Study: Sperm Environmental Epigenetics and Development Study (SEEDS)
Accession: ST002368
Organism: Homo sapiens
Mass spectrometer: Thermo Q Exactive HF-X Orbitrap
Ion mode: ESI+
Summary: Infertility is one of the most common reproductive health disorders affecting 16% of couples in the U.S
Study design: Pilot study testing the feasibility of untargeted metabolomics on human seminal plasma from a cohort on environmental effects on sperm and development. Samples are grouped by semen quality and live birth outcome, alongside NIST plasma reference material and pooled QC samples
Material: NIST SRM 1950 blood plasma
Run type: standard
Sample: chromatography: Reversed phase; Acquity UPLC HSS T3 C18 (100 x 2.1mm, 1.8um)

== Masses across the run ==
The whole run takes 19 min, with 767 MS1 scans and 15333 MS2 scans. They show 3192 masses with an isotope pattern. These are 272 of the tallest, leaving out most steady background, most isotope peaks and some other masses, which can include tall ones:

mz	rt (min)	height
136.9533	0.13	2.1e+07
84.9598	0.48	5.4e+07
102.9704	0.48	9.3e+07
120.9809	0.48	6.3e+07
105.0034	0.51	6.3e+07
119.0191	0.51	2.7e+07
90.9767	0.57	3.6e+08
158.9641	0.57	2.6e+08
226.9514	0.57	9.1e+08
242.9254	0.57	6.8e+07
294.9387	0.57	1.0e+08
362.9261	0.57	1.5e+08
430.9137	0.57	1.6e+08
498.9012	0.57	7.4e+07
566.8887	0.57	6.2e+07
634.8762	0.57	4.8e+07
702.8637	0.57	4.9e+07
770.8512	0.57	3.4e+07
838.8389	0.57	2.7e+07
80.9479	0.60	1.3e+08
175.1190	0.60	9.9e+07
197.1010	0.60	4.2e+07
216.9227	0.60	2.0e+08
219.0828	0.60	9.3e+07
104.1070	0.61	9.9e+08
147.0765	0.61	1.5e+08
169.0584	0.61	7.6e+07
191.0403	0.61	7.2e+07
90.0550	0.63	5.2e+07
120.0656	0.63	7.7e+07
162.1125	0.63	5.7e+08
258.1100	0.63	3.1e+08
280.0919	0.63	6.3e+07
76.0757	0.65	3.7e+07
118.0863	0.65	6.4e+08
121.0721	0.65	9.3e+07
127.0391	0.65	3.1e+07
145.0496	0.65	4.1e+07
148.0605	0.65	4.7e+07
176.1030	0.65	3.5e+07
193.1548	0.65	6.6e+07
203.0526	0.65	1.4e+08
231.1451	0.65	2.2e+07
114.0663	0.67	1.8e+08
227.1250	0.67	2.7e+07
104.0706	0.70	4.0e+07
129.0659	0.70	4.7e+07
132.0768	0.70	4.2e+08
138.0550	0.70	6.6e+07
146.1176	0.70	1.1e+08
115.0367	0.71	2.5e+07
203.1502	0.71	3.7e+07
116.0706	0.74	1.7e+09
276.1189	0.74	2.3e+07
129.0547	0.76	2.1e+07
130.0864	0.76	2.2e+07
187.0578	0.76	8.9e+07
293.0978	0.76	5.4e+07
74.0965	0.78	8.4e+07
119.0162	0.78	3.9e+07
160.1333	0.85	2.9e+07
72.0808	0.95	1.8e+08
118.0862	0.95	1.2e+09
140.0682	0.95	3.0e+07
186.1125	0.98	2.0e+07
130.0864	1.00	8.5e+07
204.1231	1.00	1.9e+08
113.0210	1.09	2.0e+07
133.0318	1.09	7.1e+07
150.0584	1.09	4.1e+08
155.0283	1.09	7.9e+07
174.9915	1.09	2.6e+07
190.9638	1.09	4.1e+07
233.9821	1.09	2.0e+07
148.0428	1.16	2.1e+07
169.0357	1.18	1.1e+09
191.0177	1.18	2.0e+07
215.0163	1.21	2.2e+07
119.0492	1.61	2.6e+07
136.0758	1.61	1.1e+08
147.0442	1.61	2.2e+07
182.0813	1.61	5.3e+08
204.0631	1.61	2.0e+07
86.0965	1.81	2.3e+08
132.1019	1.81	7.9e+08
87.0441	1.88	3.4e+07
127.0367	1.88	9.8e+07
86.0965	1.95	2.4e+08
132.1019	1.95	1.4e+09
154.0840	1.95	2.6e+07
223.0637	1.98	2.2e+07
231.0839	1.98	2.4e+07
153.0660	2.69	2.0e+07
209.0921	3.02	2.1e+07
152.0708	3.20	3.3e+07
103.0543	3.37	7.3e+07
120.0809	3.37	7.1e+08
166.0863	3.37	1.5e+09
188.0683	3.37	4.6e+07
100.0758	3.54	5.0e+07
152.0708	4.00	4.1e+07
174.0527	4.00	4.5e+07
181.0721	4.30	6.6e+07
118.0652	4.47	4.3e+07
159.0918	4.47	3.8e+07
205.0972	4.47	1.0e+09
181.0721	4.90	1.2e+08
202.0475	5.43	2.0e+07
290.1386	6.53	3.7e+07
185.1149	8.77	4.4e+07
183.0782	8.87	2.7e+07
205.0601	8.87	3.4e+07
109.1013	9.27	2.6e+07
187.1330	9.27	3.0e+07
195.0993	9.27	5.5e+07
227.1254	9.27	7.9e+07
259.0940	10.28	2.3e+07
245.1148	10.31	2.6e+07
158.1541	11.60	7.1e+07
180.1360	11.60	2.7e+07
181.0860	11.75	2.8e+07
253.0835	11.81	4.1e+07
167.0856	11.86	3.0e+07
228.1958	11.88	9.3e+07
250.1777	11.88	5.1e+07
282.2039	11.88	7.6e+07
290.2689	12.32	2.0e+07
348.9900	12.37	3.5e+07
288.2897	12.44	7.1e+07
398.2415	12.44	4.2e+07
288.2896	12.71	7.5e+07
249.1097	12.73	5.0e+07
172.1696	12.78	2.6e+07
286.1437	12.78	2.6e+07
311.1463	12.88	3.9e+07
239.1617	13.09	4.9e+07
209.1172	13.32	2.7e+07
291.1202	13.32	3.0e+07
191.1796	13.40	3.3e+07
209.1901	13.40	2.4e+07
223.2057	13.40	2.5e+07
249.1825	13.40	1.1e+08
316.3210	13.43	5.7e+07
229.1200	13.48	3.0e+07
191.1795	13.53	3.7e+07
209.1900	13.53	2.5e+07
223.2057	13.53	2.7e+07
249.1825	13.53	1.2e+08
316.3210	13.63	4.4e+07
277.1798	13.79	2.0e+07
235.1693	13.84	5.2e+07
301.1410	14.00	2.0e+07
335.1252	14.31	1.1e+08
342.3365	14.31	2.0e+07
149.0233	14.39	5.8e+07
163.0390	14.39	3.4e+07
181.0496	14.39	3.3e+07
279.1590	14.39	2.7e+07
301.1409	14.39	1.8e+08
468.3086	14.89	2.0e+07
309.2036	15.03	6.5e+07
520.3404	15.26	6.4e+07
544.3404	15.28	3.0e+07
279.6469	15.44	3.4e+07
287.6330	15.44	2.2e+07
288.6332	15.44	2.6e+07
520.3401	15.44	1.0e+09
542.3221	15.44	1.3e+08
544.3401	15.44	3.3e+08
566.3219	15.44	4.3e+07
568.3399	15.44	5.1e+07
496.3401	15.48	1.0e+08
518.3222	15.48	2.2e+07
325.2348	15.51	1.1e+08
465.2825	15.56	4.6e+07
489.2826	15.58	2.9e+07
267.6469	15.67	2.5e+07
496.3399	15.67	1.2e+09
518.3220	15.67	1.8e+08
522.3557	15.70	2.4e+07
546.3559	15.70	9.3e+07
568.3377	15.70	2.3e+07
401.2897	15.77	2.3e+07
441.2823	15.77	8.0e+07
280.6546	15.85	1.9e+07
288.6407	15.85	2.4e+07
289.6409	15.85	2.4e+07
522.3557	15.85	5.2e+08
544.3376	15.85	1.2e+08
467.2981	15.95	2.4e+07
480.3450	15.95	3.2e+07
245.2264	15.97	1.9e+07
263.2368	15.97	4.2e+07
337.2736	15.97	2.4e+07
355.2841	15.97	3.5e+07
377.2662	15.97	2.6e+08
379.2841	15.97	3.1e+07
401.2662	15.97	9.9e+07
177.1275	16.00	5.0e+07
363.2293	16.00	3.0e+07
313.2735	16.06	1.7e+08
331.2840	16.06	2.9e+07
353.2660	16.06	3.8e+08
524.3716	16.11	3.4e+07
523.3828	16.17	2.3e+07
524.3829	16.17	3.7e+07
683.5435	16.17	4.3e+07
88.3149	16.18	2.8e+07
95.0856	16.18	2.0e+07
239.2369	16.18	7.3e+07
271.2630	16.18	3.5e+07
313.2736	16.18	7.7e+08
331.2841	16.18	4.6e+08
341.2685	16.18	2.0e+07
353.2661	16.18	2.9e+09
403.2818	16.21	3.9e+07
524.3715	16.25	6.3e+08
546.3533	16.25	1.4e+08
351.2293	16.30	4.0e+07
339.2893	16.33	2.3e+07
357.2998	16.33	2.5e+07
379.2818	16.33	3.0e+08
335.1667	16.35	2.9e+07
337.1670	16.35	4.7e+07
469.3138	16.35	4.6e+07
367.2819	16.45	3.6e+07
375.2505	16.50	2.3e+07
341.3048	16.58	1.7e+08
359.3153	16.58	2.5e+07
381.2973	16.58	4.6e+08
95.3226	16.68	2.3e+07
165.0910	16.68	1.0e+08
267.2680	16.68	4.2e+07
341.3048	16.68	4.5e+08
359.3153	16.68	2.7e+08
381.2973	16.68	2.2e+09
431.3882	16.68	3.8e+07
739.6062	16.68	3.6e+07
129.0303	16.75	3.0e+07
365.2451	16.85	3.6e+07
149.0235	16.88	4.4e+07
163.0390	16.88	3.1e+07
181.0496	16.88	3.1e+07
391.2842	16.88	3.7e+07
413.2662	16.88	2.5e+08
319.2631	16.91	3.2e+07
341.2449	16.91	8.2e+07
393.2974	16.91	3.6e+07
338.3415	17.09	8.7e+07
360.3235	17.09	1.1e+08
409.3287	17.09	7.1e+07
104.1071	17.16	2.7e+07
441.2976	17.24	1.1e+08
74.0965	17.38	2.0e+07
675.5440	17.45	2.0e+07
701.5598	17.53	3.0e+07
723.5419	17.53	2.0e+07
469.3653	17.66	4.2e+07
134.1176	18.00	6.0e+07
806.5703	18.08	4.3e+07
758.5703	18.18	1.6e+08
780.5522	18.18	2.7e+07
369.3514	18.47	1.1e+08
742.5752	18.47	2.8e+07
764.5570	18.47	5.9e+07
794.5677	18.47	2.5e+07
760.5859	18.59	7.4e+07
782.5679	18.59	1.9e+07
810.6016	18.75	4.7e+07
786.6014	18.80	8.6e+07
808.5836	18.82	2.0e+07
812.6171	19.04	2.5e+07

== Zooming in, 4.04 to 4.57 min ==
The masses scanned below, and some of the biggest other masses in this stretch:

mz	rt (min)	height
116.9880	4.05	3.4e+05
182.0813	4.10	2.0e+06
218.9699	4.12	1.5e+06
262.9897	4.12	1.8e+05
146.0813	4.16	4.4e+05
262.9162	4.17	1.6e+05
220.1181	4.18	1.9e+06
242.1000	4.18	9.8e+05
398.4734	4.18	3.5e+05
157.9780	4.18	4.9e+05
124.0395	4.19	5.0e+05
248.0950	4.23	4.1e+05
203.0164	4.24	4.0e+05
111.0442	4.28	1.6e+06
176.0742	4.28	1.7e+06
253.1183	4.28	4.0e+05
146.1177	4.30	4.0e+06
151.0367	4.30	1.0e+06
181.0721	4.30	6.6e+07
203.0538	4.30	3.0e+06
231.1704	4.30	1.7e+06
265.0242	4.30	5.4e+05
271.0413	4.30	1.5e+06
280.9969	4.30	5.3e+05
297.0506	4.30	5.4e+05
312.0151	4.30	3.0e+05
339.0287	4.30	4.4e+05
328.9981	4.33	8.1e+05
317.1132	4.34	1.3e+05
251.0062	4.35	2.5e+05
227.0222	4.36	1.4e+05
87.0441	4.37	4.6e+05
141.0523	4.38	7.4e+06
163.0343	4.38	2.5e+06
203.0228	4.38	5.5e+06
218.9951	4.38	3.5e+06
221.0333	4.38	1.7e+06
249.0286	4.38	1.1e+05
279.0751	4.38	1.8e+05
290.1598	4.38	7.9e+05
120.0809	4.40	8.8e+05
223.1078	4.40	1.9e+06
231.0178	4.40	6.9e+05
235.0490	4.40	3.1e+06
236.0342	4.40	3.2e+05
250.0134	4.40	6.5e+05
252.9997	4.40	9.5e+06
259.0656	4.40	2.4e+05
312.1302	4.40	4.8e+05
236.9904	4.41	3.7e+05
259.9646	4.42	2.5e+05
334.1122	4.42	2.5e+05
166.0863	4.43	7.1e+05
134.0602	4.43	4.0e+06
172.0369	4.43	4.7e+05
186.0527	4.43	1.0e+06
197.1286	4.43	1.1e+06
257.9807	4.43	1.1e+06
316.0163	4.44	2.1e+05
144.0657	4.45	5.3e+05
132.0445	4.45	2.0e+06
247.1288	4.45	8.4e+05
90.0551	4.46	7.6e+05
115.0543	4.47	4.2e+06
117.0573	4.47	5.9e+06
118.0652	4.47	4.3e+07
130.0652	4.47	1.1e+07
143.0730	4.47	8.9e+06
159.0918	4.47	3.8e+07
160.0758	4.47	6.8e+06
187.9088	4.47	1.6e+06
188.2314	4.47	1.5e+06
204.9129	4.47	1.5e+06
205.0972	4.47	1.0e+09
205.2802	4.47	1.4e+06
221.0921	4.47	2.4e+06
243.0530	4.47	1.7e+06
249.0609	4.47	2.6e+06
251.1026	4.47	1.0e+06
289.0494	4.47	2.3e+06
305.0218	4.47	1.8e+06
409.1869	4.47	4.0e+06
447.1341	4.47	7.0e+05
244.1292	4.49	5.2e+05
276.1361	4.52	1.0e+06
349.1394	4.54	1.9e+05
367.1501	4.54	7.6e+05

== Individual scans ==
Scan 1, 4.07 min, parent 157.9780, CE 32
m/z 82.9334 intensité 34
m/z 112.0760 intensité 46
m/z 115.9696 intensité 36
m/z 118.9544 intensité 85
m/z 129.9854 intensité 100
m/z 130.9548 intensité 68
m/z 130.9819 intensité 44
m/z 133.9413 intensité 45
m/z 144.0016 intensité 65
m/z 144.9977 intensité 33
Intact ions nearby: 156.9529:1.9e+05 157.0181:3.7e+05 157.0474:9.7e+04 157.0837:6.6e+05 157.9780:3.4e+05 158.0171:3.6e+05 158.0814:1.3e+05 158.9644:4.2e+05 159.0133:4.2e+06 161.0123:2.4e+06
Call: Reads as inorganic or metal-containing ion. Estimated probability 0.80. The spectrum may be mixed.

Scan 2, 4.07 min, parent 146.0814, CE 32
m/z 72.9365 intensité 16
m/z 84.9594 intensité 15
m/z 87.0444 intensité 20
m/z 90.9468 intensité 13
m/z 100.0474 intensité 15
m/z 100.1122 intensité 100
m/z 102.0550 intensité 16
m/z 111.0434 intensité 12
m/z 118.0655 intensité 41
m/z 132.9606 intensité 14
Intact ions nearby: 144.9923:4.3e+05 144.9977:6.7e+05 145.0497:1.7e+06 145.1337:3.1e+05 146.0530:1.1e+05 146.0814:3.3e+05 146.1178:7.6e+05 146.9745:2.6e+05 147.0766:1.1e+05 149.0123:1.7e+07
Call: Ion C6H12NO3+, likely [M+H]+ of C6H11NO3; structure open. Much of the strong signal is not assigned to this ion. The spectrum may be mixed.

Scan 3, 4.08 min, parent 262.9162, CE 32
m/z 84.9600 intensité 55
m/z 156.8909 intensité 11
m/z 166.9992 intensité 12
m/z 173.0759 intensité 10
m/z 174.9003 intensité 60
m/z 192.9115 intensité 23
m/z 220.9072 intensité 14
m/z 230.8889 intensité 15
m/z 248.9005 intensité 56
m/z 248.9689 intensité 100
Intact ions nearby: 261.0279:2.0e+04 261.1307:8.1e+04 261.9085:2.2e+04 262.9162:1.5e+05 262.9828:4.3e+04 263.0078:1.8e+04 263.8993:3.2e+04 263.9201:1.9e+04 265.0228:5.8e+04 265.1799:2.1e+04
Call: Reads as inorganic or metal-containing ion. Estimated probability 0.80.

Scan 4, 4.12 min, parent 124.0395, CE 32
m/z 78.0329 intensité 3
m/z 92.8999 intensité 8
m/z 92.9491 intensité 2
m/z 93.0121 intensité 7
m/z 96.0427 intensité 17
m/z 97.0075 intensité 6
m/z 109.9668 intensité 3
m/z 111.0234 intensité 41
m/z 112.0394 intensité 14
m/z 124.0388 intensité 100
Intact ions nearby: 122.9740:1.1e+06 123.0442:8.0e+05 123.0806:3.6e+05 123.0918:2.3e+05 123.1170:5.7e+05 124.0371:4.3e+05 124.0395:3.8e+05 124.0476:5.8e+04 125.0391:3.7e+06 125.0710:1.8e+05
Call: Ion formula probably C6H6NO2+. The call may need more than this one scan. The spectrum may be mixed.

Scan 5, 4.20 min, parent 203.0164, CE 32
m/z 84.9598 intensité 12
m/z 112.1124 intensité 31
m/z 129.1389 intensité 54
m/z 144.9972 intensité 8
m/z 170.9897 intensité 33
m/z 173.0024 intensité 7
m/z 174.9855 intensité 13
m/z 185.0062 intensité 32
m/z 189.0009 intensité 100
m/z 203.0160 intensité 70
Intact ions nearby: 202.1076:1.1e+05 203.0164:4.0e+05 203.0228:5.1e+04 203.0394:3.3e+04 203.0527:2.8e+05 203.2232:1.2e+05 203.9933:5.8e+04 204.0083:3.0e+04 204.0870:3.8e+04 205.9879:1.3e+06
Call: Ion formula C5H8NaO7+; adduct and structure open. Estimated probability 0.94.
Peak formulas, by exact mass:
- 170.9897 C4H4NaO6+
- 185.0062 C5H6NaO6+
- 189.0009 C4H6NaO7+
- 203.0160 precursor

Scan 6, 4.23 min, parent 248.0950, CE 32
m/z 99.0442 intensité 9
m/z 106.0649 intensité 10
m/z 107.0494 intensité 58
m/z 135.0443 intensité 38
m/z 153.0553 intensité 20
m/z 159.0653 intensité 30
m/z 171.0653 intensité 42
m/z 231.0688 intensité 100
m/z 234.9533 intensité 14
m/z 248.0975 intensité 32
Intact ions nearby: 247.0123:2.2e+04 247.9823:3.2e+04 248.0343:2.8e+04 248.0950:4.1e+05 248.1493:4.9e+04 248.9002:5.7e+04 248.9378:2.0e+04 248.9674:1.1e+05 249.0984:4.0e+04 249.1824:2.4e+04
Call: Ion formula C10H18NO4S+; adduct and structure open. Estimated probability 0.99.
Peak formulas, by exact mass:
- 99.0442 C5H7O2+
- 107.0494 C7H7O+
- 135.0443 C8H7O2+
- 153.0553 C8H9O3+
- 159.0653 C7H11O4+
- 171.0653 C8H11O4+
- 231.0688 C10H15O4S+
- 248.0975 precursor

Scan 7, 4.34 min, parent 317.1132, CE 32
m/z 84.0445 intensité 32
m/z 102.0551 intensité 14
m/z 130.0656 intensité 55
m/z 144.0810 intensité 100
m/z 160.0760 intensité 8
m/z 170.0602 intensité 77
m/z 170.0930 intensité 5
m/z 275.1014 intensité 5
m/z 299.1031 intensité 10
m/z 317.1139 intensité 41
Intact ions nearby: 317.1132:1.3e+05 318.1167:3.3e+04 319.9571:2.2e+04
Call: Ion formula C16H17N2O5+; adduct and structure open. Estimated probability 0.99.
Peak formulas, by exact mass:
- 84.0445 C4H6NO+
- 102.0551 C4H8NO2+
- 130.0656 C9H8N+
- 144.0810 C10H10N+
- 160.0760 C10H10NO+
- 170.0602 C11H8NO+
- 299.1031 C16H15N2O4+
- 317.1139 precursor

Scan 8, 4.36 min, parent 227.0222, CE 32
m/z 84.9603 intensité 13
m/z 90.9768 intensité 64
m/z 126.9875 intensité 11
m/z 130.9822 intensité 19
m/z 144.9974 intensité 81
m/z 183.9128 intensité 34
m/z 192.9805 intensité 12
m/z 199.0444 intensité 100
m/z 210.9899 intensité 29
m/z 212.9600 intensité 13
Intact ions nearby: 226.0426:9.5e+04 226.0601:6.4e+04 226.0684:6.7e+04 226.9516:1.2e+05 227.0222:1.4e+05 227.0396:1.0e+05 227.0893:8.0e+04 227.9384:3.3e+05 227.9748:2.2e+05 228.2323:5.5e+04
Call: Reads as inorganic or metal-containing ion. Estimated probability 0.80. The spectrum may be mixed.

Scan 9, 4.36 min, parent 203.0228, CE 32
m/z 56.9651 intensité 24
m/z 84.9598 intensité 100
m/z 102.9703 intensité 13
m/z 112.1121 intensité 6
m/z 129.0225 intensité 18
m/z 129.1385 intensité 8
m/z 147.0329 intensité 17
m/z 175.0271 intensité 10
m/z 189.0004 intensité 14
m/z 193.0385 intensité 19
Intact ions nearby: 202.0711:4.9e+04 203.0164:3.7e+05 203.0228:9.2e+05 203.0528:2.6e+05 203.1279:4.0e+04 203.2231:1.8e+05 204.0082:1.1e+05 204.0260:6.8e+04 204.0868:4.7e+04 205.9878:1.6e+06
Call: Probably not a sample metabolite as such: calcium adduct ion, CaC6H11O5+. Estimated probability 0.87. The spectrum may be mixed.

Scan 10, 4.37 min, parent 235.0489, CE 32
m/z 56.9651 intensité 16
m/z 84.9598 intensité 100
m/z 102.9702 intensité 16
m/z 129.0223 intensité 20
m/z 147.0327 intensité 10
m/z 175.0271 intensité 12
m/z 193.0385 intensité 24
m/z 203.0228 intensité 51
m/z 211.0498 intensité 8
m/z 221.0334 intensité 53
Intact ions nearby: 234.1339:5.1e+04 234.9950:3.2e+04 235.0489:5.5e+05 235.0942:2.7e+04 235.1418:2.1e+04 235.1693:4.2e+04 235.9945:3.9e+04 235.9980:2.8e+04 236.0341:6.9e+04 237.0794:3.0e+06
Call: Probably not a sample metabolite as such: calcium adduct ion, CaC8H14NO3Na+. Estimated probability 0.61.

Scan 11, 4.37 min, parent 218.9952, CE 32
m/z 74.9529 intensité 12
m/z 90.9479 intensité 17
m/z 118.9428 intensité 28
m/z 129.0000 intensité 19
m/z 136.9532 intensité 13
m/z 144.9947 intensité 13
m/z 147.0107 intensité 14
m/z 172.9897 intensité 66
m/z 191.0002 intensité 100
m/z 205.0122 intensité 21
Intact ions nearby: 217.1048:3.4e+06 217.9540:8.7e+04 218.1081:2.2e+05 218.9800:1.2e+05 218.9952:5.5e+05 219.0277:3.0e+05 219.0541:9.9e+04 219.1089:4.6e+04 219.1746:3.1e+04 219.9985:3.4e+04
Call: Probably not a sample metabolite as such: iron adduct ion, FeC7H10NO2Na+. Estimated probability 0.91. The spectrum may be mixed.

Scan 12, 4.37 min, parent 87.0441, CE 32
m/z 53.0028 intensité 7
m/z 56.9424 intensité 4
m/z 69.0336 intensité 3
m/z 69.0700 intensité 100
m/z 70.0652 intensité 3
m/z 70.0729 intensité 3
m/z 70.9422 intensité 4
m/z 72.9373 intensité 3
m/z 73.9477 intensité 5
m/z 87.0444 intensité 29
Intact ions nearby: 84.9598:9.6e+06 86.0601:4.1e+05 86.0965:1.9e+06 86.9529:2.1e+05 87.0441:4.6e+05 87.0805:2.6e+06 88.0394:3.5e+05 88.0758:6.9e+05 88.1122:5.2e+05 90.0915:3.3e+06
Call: Ion formula probably C4H7O2+. The call may need more than this one scan. Much of the strong signal is not assigned to this ion. The spectrum may be mixed.

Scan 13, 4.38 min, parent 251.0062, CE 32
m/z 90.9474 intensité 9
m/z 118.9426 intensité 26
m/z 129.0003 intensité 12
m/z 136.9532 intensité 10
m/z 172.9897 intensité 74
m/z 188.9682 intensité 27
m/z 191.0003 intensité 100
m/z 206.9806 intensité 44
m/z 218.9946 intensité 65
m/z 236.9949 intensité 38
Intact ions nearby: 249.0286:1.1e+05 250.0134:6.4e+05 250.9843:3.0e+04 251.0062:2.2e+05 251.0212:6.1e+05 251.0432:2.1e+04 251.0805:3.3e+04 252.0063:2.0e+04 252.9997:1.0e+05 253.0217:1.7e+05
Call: Reads as inorganic or metal-containing ion. This scan alone may not settle the call. Estimated probability 0.78. The spectrum may be mixed.

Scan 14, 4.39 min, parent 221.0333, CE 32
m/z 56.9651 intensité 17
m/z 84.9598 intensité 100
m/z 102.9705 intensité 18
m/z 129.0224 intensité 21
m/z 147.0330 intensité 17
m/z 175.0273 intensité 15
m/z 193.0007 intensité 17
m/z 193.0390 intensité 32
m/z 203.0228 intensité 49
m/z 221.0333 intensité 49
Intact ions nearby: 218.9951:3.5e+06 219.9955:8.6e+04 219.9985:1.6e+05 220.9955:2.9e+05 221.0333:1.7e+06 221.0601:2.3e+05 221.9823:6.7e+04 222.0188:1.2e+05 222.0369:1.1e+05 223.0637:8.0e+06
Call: Probably not a sample metabolite as such: calcium adduct ion, CaC6H13O6+. Estimated probability 0.94.

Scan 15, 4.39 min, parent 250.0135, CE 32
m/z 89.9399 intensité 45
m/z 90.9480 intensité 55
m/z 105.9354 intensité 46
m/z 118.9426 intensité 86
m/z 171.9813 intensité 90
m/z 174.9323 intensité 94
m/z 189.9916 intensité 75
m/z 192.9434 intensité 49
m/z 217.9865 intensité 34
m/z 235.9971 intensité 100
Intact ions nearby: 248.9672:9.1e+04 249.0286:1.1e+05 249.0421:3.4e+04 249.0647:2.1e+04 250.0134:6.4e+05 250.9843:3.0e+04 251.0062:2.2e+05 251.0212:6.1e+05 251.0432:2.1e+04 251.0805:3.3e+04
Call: Reads as inorganic or metal-containing ion. Estimated probability 0.80.

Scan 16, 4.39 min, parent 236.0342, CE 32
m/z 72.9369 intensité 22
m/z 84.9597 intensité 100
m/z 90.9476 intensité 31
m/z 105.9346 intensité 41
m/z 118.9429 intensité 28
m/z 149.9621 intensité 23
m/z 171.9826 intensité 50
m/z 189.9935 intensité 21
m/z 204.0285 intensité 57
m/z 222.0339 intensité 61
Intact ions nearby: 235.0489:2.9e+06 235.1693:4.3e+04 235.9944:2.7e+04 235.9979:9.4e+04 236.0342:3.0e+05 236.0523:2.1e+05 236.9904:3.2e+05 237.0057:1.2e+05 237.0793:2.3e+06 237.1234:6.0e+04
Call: Reads as inorganic or metal-containing ion. Estimated probability 0.80. The spectrum may be mixed.

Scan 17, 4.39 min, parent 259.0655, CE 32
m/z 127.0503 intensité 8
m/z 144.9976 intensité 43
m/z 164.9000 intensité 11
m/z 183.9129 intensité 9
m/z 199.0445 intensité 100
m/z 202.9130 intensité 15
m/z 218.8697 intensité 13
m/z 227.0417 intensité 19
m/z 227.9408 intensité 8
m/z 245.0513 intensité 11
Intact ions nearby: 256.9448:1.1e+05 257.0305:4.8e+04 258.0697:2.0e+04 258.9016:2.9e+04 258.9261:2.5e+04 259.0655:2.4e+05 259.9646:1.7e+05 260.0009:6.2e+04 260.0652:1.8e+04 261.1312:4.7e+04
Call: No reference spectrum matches. No formula scored well. Losses from the precursor: C2H4O2 to 199.0445. Fragments with one fitting formula: 127.0503 C5H7N2O2+.

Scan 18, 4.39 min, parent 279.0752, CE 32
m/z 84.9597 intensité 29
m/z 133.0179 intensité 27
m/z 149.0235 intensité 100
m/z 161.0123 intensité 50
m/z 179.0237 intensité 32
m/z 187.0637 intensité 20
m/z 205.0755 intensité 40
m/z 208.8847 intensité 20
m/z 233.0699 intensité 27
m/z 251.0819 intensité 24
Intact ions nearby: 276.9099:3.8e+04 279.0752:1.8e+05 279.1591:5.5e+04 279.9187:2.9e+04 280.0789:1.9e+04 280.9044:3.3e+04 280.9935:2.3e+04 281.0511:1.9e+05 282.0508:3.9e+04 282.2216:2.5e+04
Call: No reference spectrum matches. No formula scored well. Losses from the precursor: CH2O2 to 233.0699, C2H2O3 to 205.0755, C6H10O4 to 133.0179.

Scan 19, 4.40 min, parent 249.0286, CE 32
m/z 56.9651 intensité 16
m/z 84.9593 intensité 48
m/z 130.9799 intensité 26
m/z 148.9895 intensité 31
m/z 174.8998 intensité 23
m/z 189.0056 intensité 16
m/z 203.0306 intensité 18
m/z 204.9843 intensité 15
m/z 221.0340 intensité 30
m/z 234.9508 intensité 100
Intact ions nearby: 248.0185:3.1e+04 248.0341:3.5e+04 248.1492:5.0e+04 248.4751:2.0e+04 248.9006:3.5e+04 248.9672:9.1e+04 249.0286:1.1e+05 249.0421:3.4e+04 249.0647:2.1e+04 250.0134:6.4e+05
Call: Reads as inorganic or metal-containing ion. Estimated probability 0.80. The spectrum may be mixed.

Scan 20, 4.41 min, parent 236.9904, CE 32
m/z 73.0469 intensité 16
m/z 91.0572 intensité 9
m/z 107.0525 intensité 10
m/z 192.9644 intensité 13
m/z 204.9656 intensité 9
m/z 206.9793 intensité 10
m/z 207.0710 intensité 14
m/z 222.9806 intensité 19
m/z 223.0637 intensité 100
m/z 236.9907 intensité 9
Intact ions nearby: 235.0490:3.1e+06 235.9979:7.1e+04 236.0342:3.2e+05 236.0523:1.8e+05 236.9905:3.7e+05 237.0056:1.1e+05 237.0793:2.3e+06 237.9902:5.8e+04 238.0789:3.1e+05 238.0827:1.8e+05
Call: Reads as siloxane background ion. Estimated probability 0.95. The spectrum may be mixed.

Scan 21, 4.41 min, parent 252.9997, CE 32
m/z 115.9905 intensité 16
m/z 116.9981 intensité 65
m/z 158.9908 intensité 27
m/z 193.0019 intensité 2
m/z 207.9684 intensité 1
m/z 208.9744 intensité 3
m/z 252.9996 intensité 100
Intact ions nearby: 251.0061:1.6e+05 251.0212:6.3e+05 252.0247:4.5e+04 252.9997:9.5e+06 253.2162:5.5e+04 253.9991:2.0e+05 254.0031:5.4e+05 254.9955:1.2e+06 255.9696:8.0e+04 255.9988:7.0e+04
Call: Ion C6H14NaO3S3+, likely [M+Na]+ of C6H14O3S3; structure open. Another ion of the same compound would help confirm this. Estimated probability 0.86.
Peak formulas, by exact mass:
- 116.9981 C2H6NaO2S+
- 158.9908 C4H8NaOS2+
- 208.9744 C4H10NaO2S3+
- 252.9996 precursor

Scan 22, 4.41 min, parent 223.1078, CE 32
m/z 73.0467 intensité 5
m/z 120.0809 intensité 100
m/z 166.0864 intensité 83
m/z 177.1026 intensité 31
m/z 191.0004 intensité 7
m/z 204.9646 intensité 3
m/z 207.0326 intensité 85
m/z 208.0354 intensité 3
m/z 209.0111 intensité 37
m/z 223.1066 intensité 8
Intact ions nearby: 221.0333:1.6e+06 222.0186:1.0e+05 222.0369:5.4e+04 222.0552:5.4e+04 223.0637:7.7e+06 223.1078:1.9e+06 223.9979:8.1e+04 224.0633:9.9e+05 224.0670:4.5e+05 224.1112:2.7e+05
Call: Ion formula C11H15N2O3+; adduct and structure open. Estimated probability 1.00.
Peak formulas, by exact mass:
- 120.0809 C8H10N+
- 166.0864 C9H12NO2+
- 177.1026 C10H13N2O+
- 223.1066 precursor

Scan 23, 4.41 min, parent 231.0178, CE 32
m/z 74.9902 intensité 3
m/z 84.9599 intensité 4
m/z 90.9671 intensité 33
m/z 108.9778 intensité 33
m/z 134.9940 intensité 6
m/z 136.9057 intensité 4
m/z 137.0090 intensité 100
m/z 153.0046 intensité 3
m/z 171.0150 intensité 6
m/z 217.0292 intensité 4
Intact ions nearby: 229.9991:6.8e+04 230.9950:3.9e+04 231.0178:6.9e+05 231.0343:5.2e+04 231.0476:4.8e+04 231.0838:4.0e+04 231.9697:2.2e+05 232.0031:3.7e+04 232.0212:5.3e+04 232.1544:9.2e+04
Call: Appears at about the same time as scan 21, and together they fit one molecule, C6H14O3S3, as [M+Na]+ there and [M+H]+ here. The ion is then C6H15O3S3+.
Structure candidates for C6H14O3S3 [M+H]+, most likely first:
- O=S(CCO)CCSSCCO (in silico): 16%
- not listed: 84%
Peak formulas, by exact mass:
- 90.9671 C2H3S2+
- 108.9778 C2H5OS2+
- 134.9940 C4H7OS2+
- 137.0090 C4H9OS2+
- 171.0150 C4H11O3S2+

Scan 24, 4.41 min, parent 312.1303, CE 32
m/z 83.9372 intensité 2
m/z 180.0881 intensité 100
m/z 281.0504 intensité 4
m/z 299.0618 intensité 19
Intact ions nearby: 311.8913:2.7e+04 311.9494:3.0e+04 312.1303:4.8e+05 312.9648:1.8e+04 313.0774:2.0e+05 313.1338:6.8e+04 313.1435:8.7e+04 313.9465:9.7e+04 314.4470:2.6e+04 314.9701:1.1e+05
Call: Ion formula C12H18N5O5+; adduct and structure open. Estimated probability 0.99.
Structure candidates for C12H17N5O5 [M+H]+, most likely first:
- N2,N2-Dimethylguanosine, CN(C)c1nc2c(ncn2C2OC(CO)C(O)C2O)c(=O)[nH]1: 14%
- not listed: 86%
Peak formulas, by exact mass:
- 180.0881 C7H10N5O+

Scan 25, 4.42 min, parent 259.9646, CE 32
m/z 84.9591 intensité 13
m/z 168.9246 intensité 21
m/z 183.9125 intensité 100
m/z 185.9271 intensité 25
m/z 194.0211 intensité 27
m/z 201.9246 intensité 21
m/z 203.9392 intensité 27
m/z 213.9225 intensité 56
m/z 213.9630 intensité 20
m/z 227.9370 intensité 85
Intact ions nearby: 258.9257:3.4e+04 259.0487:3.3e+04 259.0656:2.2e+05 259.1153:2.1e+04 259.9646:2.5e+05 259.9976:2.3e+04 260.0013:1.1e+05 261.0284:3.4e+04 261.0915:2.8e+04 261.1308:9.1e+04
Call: Reads as inorganic or metal-containing ion. Estimated probability 0.80.

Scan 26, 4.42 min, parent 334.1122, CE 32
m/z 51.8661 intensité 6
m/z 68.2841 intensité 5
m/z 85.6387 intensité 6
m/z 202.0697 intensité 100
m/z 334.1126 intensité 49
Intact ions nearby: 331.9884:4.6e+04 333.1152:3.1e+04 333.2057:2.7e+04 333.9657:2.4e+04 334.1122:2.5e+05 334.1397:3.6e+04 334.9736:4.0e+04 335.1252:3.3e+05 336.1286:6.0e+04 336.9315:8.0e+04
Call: Ion formula probably C12H17N5NaO5+. This scan alone may not settle the call. Estimated probability 0.75.
Structure candidates for C12H17N5O5 [M+Na]+, most likely first:
- N2,N2-Dimethylguanosine, CN(C)c1nc2c(ncn2C2OC(CO)C(O)C2O)c(=O)[nH]1: 25%
- CCNc1nc2c(ncn2C2OC(CO)C(O)C2O)c(=O)[nH]1: 3%
- not listed: 72%
Peak formulas, by exact mass:
- 202.0697 C7H9N5NaO+
- 334.1126 precursor

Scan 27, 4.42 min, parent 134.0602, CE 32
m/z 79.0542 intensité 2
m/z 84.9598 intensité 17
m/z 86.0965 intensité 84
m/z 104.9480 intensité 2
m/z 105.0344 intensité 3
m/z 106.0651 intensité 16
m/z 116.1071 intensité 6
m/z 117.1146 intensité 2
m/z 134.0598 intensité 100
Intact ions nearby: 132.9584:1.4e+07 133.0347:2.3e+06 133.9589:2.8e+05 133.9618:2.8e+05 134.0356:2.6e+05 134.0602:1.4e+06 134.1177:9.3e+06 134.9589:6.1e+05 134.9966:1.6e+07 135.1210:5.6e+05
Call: Ion formula probably C8H8NO+. Another ion of the same compound would help confirm this. The spectrum may be mixed.

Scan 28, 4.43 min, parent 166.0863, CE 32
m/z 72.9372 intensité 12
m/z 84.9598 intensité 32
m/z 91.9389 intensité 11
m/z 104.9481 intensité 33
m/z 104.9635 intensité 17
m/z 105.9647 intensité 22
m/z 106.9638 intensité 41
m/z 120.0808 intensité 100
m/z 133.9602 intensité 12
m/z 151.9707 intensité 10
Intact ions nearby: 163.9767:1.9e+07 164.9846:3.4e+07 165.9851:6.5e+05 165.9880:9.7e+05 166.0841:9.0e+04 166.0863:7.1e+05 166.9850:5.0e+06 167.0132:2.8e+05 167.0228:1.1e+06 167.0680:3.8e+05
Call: Ion formula C9H12NO2+; adduct and structure open. Much of the strong signal is not assigned to this ion. The spectrum may be mixed.

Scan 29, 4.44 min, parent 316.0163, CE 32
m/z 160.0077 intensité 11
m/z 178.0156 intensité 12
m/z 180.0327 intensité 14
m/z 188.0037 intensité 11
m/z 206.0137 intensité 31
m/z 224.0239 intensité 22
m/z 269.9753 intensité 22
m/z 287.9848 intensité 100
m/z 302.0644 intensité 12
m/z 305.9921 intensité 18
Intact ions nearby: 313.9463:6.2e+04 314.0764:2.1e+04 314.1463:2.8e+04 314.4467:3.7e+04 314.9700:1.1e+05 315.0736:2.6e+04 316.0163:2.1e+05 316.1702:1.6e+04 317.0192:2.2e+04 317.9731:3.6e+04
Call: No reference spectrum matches. No formula scored well. Losses from the precursor: C2H4 to 287.9848, C2H6O to 269.9753.

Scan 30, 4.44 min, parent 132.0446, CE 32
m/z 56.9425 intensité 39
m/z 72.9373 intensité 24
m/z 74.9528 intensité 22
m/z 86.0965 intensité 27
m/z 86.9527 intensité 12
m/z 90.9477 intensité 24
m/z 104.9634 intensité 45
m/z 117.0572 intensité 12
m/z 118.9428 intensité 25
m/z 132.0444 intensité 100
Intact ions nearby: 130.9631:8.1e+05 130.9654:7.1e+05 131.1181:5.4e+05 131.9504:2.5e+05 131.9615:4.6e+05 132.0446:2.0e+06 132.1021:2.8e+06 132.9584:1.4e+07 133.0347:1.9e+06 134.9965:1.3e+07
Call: Ion formula probably C8H6NO+. May be an in-source fragment. Much of the strong signal is not assigned to this ion. The spectrum may be mixed.

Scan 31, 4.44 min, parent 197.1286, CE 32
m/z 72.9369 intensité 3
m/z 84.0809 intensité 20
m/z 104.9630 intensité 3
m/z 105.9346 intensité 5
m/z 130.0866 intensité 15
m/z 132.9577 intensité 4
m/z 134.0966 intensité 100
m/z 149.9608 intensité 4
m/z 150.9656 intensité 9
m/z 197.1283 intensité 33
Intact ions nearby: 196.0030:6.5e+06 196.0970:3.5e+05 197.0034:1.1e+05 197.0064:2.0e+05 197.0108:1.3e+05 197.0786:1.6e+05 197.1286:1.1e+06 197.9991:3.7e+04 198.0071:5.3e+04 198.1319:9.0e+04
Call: Ion C10H17N2O2+, likely [M+H]+ of C10H16N2O2; structure open. Estimated probability 0.99. Class: Carboxylic acids and derivatives.
Structure candidates for C10H16N2O2 [M+H]+, most likely first:
- alpha-Amino-1H-pyrrole-1-hexanoic acid, NC(CCCCn1cccc1)C(=O)O: 50%
- 2-amino-6-(1H-pyrrol-2-yl)hexanoic acid, NC(CCCCc1ccc[nH]1)C(=O)O: 3%
- not listed: 47%
Peak formulas, by exact mass:
- 84.0809 C5H10N+
- 130.0866 C6H12NO2+
- 134.0966 C9H12N+
- 197.1283 precursor

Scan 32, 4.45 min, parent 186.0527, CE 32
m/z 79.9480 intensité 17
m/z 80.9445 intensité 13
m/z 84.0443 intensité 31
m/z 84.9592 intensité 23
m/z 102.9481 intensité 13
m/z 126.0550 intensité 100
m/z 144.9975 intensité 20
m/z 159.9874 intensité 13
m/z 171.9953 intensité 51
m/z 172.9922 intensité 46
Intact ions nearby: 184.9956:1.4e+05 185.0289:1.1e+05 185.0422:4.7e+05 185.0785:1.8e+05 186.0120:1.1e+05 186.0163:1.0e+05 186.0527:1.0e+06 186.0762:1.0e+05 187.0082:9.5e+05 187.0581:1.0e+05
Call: Ion formula C9H9NNaO2+; adduct and structure open. Another ion of the same compound would help confirm this. Much of the strong signal is not assigned to this ion.

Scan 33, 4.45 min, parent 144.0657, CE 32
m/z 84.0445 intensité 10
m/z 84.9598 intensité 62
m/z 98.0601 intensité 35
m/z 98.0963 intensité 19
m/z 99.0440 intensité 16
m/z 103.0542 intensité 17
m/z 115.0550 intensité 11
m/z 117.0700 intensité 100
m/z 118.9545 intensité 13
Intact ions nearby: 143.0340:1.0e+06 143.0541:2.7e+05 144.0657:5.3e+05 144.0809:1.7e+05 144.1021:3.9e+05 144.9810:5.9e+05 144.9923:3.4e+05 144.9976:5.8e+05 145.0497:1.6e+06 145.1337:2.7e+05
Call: Ion formula probably C6H10NO3+. Another ion of the same compound would help confirm this. The spectrum may be mixed.

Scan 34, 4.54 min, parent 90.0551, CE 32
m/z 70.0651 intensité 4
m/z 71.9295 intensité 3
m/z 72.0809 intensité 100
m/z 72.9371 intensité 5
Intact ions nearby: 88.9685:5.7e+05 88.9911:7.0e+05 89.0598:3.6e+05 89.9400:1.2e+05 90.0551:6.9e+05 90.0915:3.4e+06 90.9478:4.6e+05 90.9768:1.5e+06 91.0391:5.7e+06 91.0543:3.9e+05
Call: Ion formula probably C3H8NO2+. Much of the strong signal is not assigned to this ion. The spectrum may be mixed.

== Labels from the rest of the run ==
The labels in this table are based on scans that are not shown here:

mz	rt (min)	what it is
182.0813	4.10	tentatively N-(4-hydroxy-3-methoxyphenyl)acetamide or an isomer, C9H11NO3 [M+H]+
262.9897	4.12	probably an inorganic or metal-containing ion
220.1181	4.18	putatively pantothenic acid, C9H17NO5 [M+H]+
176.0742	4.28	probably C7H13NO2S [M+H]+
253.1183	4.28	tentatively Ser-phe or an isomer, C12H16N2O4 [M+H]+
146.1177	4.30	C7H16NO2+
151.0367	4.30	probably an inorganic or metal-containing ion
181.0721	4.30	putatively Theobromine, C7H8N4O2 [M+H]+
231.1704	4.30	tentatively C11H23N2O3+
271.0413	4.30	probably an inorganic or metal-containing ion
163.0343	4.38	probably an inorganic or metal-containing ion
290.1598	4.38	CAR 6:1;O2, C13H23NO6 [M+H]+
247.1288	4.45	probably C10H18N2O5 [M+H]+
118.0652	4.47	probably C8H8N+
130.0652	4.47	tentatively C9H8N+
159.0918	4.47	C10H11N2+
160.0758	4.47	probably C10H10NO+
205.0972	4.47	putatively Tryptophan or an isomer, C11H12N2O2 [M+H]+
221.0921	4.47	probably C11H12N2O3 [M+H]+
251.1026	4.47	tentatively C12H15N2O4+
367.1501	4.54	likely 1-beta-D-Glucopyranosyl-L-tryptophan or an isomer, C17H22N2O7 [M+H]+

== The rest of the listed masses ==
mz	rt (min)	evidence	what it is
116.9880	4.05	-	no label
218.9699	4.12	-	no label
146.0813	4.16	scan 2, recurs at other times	probably C6H11NO3 [M+H]+ (the spectrum may be mixed) (perhaps background, or a peak's tail)
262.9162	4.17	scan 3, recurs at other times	probably an inorganic or metal-containing ion (perhaps background, or a peak's tail)
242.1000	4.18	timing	probably [M+Na]+ of the molecule that gives 220.1181 (putatively pantothenic acid)
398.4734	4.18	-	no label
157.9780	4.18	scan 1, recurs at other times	probably an inorganic or metal-containing ion (perhaps background, or a peak's tail)
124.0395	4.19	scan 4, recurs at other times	tentatively C6H6NO2+ (the spectrum may be mixed) (perhaps background, or a peak's tail)
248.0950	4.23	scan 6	C10H18NO4S+
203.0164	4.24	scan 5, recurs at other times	C5H8NaO7+ (perhaps background, or a peak's tail)
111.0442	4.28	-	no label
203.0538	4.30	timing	probably [M+Na]+ of the molecule that gives 181.0721 (putatively Theobromine)
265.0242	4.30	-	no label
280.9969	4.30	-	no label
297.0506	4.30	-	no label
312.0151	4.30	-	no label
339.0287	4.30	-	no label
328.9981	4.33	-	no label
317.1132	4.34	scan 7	C16H17N2O5+
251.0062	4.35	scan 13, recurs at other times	probably an inorganic or metal-containing ion (perhaps background, or a peak's tail)
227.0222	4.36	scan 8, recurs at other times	probably an inorganic or metal-containing ion (perhaps background, or a peak's tail)
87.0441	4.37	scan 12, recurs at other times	tentatively C4H7O2+ (the spectrum may be mixed) (perhaps background, or a peak's tail)
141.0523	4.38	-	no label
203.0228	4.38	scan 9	probably a calcium adduct ion
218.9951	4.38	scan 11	probably an iron adduct ion
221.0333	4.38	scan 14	probably a calcium adduct ion
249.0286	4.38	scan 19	probably an inorganic or metal-containing ion
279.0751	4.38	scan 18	no label
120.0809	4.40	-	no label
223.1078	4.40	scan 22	C11H15N2O3+
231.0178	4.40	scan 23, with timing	probably [M+H]+ of the molecule that gives 252.9997 (C6H14O3S3)
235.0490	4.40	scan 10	probably a calcium adduct ion
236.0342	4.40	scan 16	probably an inorganic or metal-containing ion
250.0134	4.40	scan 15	probably an inorganic or metal-containing ion
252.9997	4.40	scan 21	probably C6H14O3S3 [M+Na]+
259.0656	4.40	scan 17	no label
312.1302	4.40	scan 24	C12H18N5O5+
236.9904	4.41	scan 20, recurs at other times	probably a siloxane background ion (perhaps background, or a peak's tail)
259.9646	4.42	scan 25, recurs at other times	probably an inorganic or metal-containing ion (perhaps background, or a peak's tail)
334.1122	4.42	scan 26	tentatively C12H17N5NaO5+
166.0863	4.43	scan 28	probably C9H12NO2+ (the spectrum may be mixed)
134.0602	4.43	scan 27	tentatively C8H8NO+ (the spectrum may be mixed)
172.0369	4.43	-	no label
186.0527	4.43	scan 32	probably C9H9NNaO2+ (the spectrum may be mixed)
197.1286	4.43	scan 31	probably C10H16N2O2 [M+H]+
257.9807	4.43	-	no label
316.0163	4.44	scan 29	no label
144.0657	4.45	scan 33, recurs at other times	tentatively C6H10NO3+ (the spectrum may be mixed) (perhaps background, or a peak's tail)
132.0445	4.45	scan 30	tentatively C8H6NO+ (the spectrum may be mixed)
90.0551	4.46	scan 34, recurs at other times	tentatively C3H8NO2+ (the spectrum may be mixed) (perhaps background, or a peak's tail)
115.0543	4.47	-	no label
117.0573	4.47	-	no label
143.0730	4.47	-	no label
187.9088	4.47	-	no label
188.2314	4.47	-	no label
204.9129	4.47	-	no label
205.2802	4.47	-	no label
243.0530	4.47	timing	probably [M+K]+ of the molecule that gives 205.0972 (putatively Tryptophan or an isomer)
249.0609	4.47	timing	probably [M+2Na-H]+ of the molecule that gives 205.0972 (putatively Tryptophan or an isomer)
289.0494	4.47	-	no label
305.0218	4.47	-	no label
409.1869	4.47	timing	probably [2M+H]+ of the molecule that gives 205.0972 (putatively Tryptophan or an isomer)
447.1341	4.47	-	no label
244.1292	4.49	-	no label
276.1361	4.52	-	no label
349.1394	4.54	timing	probably [M+H-H2O]+ of the molecule that gives 367.1501 (likely 1-beta-D-Glucopyranosyl-L-tryptophan or an isomer)

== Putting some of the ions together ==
- At 4.18 min, 2 masses probably come from one molecule, putatively pantothenic acid (C9H17NO5): 220.1181 [M+H]+ and 242.1000 [M+Na]+.
- At 4.30 min, 2 masses probably come from one molecule, putatively Theobromine (C7H8N4O2): 181.0721 [M+H]+ and 203.0538 [M+Na]+.
- At 4.40 min, 2 masses probably come from one molecule, C6H14O3S3: 252.9997 [M+Na]+ and 231.0178 [M+H]+.
- At 4.47 min, 4 masses probably come from one molecule, putatively Tryptophan or an isomer (C11H12N2O2): 205.0972 [M+H]+, 243.0530 [M+K]+, 249.0609 [M+2Na-H]+ and 409.1869 [2M+H]+.
- At 4.54 min, 2 masses probably come from one molecule, likely 1-beta-D-Glucopyranosyl-L-tryptophan or an isomer (C17H22N2O7): 367.1501 [M+H]+ and 349.1394 [M+H-H2O]+.